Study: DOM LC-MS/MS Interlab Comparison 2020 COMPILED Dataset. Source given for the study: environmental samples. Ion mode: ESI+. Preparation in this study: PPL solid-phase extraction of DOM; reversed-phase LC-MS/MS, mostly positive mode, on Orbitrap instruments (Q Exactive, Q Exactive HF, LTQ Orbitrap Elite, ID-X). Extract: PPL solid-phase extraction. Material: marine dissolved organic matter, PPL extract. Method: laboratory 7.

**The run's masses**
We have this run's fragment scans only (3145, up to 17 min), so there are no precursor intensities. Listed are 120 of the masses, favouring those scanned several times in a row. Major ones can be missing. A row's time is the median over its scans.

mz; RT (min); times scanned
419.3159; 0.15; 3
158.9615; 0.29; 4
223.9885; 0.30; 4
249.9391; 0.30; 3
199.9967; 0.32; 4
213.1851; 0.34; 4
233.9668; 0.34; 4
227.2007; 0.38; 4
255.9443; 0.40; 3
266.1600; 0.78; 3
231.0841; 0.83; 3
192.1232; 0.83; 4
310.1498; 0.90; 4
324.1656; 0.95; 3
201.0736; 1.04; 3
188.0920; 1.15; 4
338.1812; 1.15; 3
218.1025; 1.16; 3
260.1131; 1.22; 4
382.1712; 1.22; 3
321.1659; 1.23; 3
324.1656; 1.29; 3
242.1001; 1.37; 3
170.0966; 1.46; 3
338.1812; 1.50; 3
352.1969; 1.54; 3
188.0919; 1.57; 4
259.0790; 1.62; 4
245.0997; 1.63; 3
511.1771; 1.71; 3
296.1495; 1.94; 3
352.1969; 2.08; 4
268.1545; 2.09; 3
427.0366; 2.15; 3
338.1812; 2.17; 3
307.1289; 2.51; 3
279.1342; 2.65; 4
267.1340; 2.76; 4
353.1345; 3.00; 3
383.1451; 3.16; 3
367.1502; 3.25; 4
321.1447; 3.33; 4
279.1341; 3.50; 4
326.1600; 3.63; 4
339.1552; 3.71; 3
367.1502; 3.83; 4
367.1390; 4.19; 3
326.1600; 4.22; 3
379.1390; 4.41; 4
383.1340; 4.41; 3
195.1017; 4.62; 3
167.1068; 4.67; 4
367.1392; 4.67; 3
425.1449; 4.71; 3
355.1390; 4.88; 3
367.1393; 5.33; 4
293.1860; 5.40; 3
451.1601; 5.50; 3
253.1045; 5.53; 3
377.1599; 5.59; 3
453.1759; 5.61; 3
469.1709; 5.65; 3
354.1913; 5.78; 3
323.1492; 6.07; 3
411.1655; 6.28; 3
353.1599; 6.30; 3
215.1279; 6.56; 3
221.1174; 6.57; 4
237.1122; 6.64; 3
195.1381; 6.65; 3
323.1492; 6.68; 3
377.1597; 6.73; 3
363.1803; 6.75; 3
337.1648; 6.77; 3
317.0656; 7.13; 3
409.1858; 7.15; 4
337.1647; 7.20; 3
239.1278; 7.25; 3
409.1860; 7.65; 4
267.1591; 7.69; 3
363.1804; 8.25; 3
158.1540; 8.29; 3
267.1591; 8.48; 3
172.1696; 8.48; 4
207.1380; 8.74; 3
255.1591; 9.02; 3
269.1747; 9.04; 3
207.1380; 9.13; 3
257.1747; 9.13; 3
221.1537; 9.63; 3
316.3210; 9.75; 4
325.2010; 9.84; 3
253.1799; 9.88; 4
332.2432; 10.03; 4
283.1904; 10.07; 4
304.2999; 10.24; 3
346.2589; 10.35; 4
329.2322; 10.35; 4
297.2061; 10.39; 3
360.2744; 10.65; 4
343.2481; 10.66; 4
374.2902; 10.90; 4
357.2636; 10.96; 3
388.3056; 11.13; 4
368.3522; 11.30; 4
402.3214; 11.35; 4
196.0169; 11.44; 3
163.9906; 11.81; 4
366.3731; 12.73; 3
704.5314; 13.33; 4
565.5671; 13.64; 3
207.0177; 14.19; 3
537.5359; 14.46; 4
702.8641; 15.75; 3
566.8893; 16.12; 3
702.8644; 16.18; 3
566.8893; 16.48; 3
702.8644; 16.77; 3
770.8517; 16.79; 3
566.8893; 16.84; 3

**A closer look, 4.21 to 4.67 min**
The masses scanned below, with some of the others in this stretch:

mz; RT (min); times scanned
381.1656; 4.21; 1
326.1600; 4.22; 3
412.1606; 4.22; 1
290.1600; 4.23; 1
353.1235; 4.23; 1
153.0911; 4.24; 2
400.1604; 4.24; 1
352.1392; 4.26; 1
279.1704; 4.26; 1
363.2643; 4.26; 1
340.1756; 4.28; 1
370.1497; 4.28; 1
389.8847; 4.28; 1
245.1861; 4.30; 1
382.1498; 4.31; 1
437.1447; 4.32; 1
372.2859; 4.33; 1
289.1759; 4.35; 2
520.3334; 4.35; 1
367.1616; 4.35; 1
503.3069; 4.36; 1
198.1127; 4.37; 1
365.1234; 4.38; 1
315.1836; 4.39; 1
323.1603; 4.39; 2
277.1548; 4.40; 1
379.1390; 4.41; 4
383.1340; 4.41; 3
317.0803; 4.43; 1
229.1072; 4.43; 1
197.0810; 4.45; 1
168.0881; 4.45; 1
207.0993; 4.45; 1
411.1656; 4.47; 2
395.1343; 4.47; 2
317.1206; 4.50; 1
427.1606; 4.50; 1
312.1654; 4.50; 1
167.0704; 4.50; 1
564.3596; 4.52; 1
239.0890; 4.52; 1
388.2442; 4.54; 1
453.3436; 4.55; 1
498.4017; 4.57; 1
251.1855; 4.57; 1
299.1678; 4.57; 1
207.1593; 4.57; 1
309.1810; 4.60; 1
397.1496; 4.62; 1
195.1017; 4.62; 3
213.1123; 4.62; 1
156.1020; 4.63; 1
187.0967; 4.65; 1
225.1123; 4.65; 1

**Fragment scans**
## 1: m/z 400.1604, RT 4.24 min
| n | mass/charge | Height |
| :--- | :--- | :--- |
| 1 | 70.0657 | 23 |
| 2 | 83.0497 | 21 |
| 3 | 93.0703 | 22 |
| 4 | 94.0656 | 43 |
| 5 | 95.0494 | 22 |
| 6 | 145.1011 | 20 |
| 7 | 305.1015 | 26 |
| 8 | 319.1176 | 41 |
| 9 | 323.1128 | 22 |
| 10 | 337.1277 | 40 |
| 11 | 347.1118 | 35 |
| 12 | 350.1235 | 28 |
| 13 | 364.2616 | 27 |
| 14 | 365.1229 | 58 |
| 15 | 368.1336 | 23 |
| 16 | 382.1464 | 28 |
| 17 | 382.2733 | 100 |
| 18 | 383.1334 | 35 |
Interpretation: Ion formula C18H26NO9+; adduct and structure open.

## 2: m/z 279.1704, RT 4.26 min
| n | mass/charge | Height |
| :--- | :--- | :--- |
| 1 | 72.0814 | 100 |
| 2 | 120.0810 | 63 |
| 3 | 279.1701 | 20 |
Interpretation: C15H23N2O3+; most likely C15H22N2O3 as [M+H]+. No structure assigned.

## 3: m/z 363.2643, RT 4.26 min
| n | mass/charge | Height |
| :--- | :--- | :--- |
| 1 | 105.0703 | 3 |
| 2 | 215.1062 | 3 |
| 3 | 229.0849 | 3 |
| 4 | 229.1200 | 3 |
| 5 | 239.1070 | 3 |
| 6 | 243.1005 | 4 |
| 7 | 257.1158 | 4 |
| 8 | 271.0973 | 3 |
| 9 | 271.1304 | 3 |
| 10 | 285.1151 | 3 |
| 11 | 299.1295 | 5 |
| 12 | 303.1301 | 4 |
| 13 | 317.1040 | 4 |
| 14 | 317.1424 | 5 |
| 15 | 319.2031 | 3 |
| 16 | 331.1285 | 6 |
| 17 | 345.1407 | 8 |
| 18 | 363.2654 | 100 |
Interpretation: Low-mass fragments fit 105.0703 C8H9+.

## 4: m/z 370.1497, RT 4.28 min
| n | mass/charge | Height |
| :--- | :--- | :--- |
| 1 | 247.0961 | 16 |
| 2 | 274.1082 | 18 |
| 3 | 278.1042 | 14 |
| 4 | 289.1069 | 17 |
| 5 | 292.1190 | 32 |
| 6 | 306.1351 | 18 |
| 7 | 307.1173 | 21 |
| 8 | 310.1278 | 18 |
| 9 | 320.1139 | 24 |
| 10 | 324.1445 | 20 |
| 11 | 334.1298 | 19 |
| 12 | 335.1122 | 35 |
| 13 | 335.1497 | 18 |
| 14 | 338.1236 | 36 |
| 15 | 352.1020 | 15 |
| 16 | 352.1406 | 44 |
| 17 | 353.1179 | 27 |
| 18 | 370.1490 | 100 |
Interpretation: Ion formula C17H24NO8+; adduct and structure open.

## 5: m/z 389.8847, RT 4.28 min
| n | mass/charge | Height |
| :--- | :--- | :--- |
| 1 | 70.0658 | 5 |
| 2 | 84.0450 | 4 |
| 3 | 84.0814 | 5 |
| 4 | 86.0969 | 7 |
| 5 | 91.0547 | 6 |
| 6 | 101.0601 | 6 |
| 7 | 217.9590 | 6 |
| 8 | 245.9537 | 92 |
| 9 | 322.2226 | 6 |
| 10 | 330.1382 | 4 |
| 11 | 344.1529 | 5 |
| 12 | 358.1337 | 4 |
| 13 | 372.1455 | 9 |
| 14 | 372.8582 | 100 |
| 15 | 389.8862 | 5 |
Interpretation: Precursor loses NH3 to 372.8582. Low-mass fragments fit 101.0601 C5H9O2+, 91.0547 C7H7+, 86.0969 C5H12N+.

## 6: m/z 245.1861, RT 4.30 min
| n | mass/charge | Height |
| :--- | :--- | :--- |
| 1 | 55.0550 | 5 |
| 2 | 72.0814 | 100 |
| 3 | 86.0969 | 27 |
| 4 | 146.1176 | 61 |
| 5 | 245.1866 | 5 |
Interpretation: Assigned product ions: 146.1176 C7H16NO2+, 72.0814 C4H10N+. C12H25N2O3+; most likely C12H24N2O3 as [M+H]+. No structure assigned.

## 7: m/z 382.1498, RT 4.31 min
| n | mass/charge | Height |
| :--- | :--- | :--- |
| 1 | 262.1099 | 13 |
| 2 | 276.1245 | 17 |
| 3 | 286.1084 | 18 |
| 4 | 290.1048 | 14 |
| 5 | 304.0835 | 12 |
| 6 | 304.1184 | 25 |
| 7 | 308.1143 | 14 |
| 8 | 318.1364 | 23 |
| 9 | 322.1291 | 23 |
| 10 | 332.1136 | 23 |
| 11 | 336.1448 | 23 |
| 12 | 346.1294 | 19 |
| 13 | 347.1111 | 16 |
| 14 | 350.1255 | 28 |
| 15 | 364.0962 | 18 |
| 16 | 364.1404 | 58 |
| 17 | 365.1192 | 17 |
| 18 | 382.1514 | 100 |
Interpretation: Ion formula C18H24NO8+; adduct and structure open.

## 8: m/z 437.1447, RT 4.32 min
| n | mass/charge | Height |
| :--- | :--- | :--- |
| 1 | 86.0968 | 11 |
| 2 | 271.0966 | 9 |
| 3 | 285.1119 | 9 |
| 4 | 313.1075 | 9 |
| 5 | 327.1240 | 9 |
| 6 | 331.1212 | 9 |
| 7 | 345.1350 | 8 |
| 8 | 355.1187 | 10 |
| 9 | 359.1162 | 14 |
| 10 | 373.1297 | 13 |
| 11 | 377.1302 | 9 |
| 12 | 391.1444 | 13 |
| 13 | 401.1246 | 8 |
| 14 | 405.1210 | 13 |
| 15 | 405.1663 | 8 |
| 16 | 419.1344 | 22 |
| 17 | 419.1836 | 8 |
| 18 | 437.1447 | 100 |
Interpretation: Precursor loses H2O to 419.1344, 2 H2O to 401.1246, CH2O2 + H2O to 373.1297. Low-mass fragments fit 86.0968 C5H12N+.

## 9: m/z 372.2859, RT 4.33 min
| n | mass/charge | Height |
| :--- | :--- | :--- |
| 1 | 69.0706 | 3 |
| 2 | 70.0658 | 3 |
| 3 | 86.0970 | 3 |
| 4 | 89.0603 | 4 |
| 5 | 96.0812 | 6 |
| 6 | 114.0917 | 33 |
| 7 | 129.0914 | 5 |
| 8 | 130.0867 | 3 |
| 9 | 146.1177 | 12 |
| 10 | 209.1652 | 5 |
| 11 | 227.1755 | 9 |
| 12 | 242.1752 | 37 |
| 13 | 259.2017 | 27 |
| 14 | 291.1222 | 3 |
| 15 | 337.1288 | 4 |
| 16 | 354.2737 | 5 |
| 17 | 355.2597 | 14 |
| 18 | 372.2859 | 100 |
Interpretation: Peaks explained: 355.2597 C19H35N2O4+, 259.2017 C13H27N2O3+, 242.1752 C13H24NO3+, 114.0917 C6H12NO+. C19H38N3O4+; most likely C19H37N3O4 as [M+H]+. No structure assigned. Class: Fatty Acyls.
Ranked candidates for C19H37N3O4 [M+H]+: COC(=O)CCCCCNC(=O)CCCCCNC(=O)CCCCCN (in silico), p=17%; other, p=83%

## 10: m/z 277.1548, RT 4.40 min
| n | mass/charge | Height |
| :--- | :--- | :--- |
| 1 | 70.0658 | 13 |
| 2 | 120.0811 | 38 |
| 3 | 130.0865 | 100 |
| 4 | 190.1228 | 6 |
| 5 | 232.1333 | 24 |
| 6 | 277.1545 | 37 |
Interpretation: Peaks explained: 130.0865 C6H12NO2+, 120.0811 C8H10N+. C15H21N2O3+; most likely C15H20N2O3 as [M+H]+. No structure assigned. Class: Carboxylic acids and derivatives.

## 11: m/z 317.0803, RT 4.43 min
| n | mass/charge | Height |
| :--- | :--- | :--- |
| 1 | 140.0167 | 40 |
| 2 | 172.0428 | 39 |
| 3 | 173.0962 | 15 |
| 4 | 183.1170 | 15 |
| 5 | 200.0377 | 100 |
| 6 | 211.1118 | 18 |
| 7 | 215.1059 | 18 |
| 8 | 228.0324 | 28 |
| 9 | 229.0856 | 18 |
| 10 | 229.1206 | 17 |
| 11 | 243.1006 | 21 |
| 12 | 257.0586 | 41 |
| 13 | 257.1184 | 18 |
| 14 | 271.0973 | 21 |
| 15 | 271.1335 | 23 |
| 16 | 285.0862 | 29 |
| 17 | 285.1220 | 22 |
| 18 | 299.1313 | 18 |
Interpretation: Ion formula C12H17N2O6S+; adduct and structure open. A better scan would help confirm this.

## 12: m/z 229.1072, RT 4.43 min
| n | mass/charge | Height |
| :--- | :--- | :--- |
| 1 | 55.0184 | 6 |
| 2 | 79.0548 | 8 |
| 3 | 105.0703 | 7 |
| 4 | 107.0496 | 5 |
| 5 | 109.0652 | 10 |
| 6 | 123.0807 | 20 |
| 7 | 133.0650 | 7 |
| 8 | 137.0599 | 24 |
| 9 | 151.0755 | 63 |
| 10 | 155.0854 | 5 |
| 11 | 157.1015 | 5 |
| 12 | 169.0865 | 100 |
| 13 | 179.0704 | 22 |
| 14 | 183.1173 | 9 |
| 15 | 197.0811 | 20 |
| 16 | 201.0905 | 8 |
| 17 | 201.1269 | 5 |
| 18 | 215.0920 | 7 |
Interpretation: C11H17O5+; most likely C11H16O5 as [M+H]+. No structure assigned.

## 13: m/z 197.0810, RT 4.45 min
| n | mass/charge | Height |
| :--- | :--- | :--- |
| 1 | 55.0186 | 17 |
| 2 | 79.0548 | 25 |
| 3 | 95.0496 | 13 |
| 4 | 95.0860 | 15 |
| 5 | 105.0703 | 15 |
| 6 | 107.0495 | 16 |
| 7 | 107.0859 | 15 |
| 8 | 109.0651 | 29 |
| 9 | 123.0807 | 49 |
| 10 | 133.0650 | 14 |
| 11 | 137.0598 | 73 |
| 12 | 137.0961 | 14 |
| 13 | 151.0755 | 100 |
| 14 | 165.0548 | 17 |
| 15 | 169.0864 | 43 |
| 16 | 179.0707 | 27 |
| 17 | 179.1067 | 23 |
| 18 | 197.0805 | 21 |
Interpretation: Assigned product ions: 151.0755 C9H11O2+, 137.0598 C8H9O2+. Ion formula C10H13O4+; adduct and structure open.

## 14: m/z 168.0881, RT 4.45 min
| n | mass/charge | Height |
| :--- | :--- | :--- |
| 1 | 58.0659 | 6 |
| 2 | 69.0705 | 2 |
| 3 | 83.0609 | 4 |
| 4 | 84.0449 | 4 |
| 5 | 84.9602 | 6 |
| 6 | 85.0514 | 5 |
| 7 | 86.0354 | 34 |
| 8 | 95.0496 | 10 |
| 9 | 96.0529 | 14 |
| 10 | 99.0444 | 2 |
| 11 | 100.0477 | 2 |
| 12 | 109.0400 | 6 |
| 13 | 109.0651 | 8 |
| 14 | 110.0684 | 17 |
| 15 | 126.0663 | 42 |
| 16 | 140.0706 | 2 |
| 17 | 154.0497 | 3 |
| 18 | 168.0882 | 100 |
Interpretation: Fragment formulas: 126.0663 C5H8N3O+, 109.0400 C5H5N2O+, 83.0609 C4H7N2+, 58.0659 C3H8N+. C6H10N5O+; most likely C6H9N5O as [M+H]+. No structure assigned.
Ranked candidates for C6H9N5O [M+H]+: n-cyclopropylammeline, Nc1nc(O)nc(NC2CC2)n1, p=32%; 6-amino-4-(prop-2-enylamino)-1H-1,3,5-triazin-2-one, C=CCNc1nc(N)[nH]c(=O)n1, p=6%; other, p=62%

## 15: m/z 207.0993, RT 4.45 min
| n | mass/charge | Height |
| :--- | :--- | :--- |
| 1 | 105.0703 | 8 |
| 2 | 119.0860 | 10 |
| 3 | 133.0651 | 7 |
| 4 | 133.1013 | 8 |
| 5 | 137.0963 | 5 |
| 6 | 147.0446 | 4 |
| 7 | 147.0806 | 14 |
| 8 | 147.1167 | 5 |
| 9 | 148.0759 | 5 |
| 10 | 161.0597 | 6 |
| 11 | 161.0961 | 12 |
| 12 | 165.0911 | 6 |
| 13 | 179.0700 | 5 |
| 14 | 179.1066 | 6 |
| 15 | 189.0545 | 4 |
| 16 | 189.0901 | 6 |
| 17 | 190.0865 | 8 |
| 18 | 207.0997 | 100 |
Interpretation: C10H16NaO3+; most likely C10H16O3 as [M+Na]+. No structure assigned.

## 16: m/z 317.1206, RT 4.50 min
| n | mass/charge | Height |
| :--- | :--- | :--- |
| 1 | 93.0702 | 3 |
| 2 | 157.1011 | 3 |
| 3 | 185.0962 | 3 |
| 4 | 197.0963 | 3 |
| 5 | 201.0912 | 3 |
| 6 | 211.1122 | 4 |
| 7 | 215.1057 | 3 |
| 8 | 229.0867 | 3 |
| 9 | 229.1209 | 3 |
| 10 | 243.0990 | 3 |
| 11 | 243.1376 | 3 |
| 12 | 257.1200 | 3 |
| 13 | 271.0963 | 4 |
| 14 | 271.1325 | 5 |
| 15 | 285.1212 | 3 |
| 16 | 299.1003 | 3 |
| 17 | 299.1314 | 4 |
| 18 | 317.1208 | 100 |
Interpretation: Ion formula C12H22NaO8+; adduct and structure open. Another ion of the same compound would help confirm this.

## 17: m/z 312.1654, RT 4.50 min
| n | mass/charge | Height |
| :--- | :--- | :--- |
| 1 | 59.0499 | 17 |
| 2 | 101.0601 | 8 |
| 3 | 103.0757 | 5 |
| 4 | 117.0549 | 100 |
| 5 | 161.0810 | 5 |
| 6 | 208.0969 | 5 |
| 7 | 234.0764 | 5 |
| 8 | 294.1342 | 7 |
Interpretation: C12H26NO8+; most likely C12H22O8 as [M+NH4]+. No structure assigned.
Ranked candidates for C12H22O8 [M+NH4]+: COC(=O)COCCOCCOCCOCC(=O)OC, p=9%; CC(O)C(=O)OCCOCCOCCOC(=O)C(C)O, p=8%; O=C(O)CCOCCOCCOCCOCCC(=O)O, p=6%; COCC(=O)OCCOCCOCCOC(=O)COC, p=4%; other, p=73%

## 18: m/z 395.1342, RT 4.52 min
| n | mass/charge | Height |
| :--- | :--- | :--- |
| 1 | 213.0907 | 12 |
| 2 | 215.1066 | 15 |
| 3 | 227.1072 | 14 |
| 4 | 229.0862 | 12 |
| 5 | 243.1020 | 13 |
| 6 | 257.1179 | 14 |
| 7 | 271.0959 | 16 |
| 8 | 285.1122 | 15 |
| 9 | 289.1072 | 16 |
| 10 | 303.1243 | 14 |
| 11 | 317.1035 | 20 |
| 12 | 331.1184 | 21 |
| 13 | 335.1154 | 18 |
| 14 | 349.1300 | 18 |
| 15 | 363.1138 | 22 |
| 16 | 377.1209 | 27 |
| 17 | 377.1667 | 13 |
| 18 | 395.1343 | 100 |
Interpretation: C19H23O9+; most likely C19H22O9 as [M+H]+. No structure assigned.

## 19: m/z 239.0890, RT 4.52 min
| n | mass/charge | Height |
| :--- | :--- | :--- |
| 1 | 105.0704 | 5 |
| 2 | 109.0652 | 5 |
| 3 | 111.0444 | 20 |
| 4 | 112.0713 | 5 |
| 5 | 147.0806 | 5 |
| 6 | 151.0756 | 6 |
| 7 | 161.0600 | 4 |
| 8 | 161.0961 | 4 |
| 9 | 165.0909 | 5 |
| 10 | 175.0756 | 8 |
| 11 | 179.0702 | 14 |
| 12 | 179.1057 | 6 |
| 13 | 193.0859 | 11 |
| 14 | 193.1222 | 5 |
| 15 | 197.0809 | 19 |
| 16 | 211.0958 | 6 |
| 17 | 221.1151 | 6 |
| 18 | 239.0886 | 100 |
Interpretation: Ion formula C10H16NaO5+; adduct and structure open. Another ion of the same compound would help confirm this.

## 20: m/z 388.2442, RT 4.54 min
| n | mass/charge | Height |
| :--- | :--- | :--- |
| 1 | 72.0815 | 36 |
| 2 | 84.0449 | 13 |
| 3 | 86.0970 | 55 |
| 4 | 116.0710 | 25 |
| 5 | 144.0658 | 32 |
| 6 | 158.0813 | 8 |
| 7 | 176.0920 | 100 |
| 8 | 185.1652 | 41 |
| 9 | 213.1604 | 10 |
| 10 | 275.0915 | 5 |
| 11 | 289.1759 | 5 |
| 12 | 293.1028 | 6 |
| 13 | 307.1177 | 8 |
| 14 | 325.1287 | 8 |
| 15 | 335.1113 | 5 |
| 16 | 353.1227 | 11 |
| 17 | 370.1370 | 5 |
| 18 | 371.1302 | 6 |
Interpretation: C18H34N3O6+; most likely C18H33N3O6 as [M+H]+. No structure assigned.

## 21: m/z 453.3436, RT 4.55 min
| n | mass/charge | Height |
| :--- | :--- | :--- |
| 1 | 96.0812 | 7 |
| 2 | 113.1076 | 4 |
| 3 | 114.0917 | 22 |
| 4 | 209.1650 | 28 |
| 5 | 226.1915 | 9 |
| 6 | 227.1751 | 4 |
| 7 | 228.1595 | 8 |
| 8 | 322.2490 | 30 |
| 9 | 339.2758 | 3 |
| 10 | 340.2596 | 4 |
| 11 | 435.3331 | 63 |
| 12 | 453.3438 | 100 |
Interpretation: Ion formula C24H45N4O4+; adduct and structure open.

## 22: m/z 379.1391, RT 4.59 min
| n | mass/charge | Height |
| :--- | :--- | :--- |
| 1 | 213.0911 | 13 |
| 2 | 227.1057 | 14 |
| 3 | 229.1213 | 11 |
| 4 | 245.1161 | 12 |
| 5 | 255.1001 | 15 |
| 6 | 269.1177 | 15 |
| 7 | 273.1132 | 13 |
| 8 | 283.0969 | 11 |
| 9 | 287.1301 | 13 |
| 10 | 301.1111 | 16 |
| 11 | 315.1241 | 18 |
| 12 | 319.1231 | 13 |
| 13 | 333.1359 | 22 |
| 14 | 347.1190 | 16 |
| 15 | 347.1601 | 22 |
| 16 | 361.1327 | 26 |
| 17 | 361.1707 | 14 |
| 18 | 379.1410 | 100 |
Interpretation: Fragment formulas: 315.1241 C18H19O5+, 269.1177 C17H17O3+, 213.0911 C14H13O2+. C19H23O8+; most likely C19H22O8 as [M+H]+. No structure assigned.

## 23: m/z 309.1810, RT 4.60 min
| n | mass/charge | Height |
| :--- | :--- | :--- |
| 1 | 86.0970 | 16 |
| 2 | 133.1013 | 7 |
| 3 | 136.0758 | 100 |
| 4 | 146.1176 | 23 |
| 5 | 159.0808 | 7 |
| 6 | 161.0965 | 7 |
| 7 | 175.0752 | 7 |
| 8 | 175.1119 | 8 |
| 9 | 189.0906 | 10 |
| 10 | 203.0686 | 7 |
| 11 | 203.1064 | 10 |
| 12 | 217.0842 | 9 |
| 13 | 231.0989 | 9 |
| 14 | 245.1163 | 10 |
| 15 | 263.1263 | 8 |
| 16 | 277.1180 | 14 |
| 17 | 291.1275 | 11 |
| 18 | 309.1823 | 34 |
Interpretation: C16H25N2O4+; most likely C16H24N2O4 as [M+H]+. No structure assigned. A better scan would help confirm this.

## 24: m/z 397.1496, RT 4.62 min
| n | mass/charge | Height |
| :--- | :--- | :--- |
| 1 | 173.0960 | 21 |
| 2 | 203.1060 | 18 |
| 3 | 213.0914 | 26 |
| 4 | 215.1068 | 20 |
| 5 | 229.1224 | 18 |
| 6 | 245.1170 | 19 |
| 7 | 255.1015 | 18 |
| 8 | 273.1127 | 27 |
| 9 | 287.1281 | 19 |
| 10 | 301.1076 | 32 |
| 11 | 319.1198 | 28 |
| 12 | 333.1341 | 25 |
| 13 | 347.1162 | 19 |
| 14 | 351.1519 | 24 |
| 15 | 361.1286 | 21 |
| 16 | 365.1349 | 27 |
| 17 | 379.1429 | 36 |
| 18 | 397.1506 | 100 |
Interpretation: Fragments: 333.1341 C18H21O6+, 301.1076 C17H17O5+, 273.1127 C16H17O4+, 213.0914 C14H13O2+. C19H25O9+; most likely C19H24O9 as [M+H]+. No structure assigned.

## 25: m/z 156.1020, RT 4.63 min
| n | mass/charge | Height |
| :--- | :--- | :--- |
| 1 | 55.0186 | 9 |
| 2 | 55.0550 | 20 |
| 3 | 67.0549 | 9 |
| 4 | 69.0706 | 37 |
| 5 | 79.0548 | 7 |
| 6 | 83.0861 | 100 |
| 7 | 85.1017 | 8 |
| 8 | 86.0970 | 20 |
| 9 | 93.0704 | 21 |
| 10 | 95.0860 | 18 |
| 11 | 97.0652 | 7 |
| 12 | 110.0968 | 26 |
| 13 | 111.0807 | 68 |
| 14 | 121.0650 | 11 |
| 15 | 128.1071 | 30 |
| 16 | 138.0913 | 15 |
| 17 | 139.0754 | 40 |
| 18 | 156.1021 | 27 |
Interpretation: Ion formula C8H14NO2+; adduct and structure open.

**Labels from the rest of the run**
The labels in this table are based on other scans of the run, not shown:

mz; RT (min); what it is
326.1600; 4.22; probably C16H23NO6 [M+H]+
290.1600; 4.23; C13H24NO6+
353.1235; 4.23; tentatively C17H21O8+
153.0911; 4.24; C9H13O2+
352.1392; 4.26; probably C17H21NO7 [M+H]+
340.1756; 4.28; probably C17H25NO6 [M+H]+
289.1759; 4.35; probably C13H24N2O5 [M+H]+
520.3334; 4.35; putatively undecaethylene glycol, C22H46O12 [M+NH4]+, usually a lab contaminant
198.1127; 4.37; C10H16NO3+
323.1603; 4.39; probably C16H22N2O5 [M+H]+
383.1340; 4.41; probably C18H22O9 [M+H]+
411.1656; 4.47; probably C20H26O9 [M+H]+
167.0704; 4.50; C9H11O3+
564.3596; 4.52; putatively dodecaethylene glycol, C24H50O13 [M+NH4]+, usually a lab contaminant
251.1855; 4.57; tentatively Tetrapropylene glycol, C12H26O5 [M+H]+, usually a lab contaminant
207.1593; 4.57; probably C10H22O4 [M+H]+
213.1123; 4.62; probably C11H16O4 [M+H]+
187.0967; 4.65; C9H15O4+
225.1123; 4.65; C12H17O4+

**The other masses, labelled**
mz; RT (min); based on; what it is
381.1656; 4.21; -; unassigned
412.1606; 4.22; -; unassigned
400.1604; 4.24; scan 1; probably C18H26NO9+
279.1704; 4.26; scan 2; probably C15H22N2O3 [M+H]+
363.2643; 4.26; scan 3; unassigned
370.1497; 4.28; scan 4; C17H24NO8+
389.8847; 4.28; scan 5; unassigned
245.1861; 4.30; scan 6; probably C12H24N2O3 [M+H]+
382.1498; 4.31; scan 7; C18H24NO8+
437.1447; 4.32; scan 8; unassigned
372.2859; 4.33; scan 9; probably C19H37N3O4 [M+H]+
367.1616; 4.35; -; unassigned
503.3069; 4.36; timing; probably [M+H]+ of the molecule that gives 520.3334 (putatively undecaethylene glycol), usually a lab contaminant
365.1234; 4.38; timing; probably [M+H-H2O]+ of the molecule that gives 383.1340 (C18H22O9)
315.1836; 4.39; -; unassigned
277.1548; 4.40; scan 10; probably C15H20N2O3 [M+H]+
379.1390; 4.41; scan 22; probably C19H22O8 [M+H]+
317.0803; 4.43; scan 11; probably C12H17N2O6S+
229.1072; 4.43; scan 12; probably C11H16O5 [M+H]+
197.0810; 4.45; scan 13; C10H13O4+
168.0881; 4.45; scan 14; probably C6H9N5O [M+H]+
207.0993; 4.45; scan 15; probably C10H16O3 [M+Na]+
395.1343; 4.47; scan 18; probably C19H22O9 [M+H]+
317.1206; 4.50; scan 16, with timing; probably [M+Na]+ of the molecule that gives 312.1654 (C12H22O8)
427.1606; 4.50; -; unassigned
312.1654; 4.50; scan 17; probably C12H22O8 [M+NH4]+
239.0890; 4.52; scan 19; probably C10H16NaO5+
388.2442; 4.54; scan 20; probably C18H33N3O6 [M+H]+
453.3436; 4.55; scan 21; C24H45N4O4+
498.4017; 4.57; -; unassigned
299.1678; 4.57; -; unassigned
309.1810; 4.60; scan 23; probably C16H24N2O4 [M+H]+
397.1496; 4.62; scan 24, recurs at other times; probably C19H24O9 [M+H]+ (perhaps background, or a peak's tail)
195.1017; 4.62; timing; probably [M+H-H2O]+ of the molecule that gives 213.1123 (C11H16O4)
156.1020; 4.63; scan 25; C8H14NO2+

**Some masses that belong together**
- At 4.35 min, 2 masses probably come from one molecule, putatively undecaethylene glycol (C22H46O12), usually a lab contaminant: 520.3334 [M+NH4]+ and 503.3069 [M+H]+.
- At 4.41 min, 2 masses probably come from one molecule, C18H22O9: 383.1340 [M+H]+ and 365.1234 [M+H-H2O]+.
- At 4.50 min, 2 masses probably come from one molecule, C12H22O8: 312.1654 [M+NH4]+ and 317.1206 [M+Na]+.
- At 4.62 min, 2 masses probably come from one molecule, C11H16O4: 213.1123 [M+H]+ and 195.1017 [M+H-H2O]+.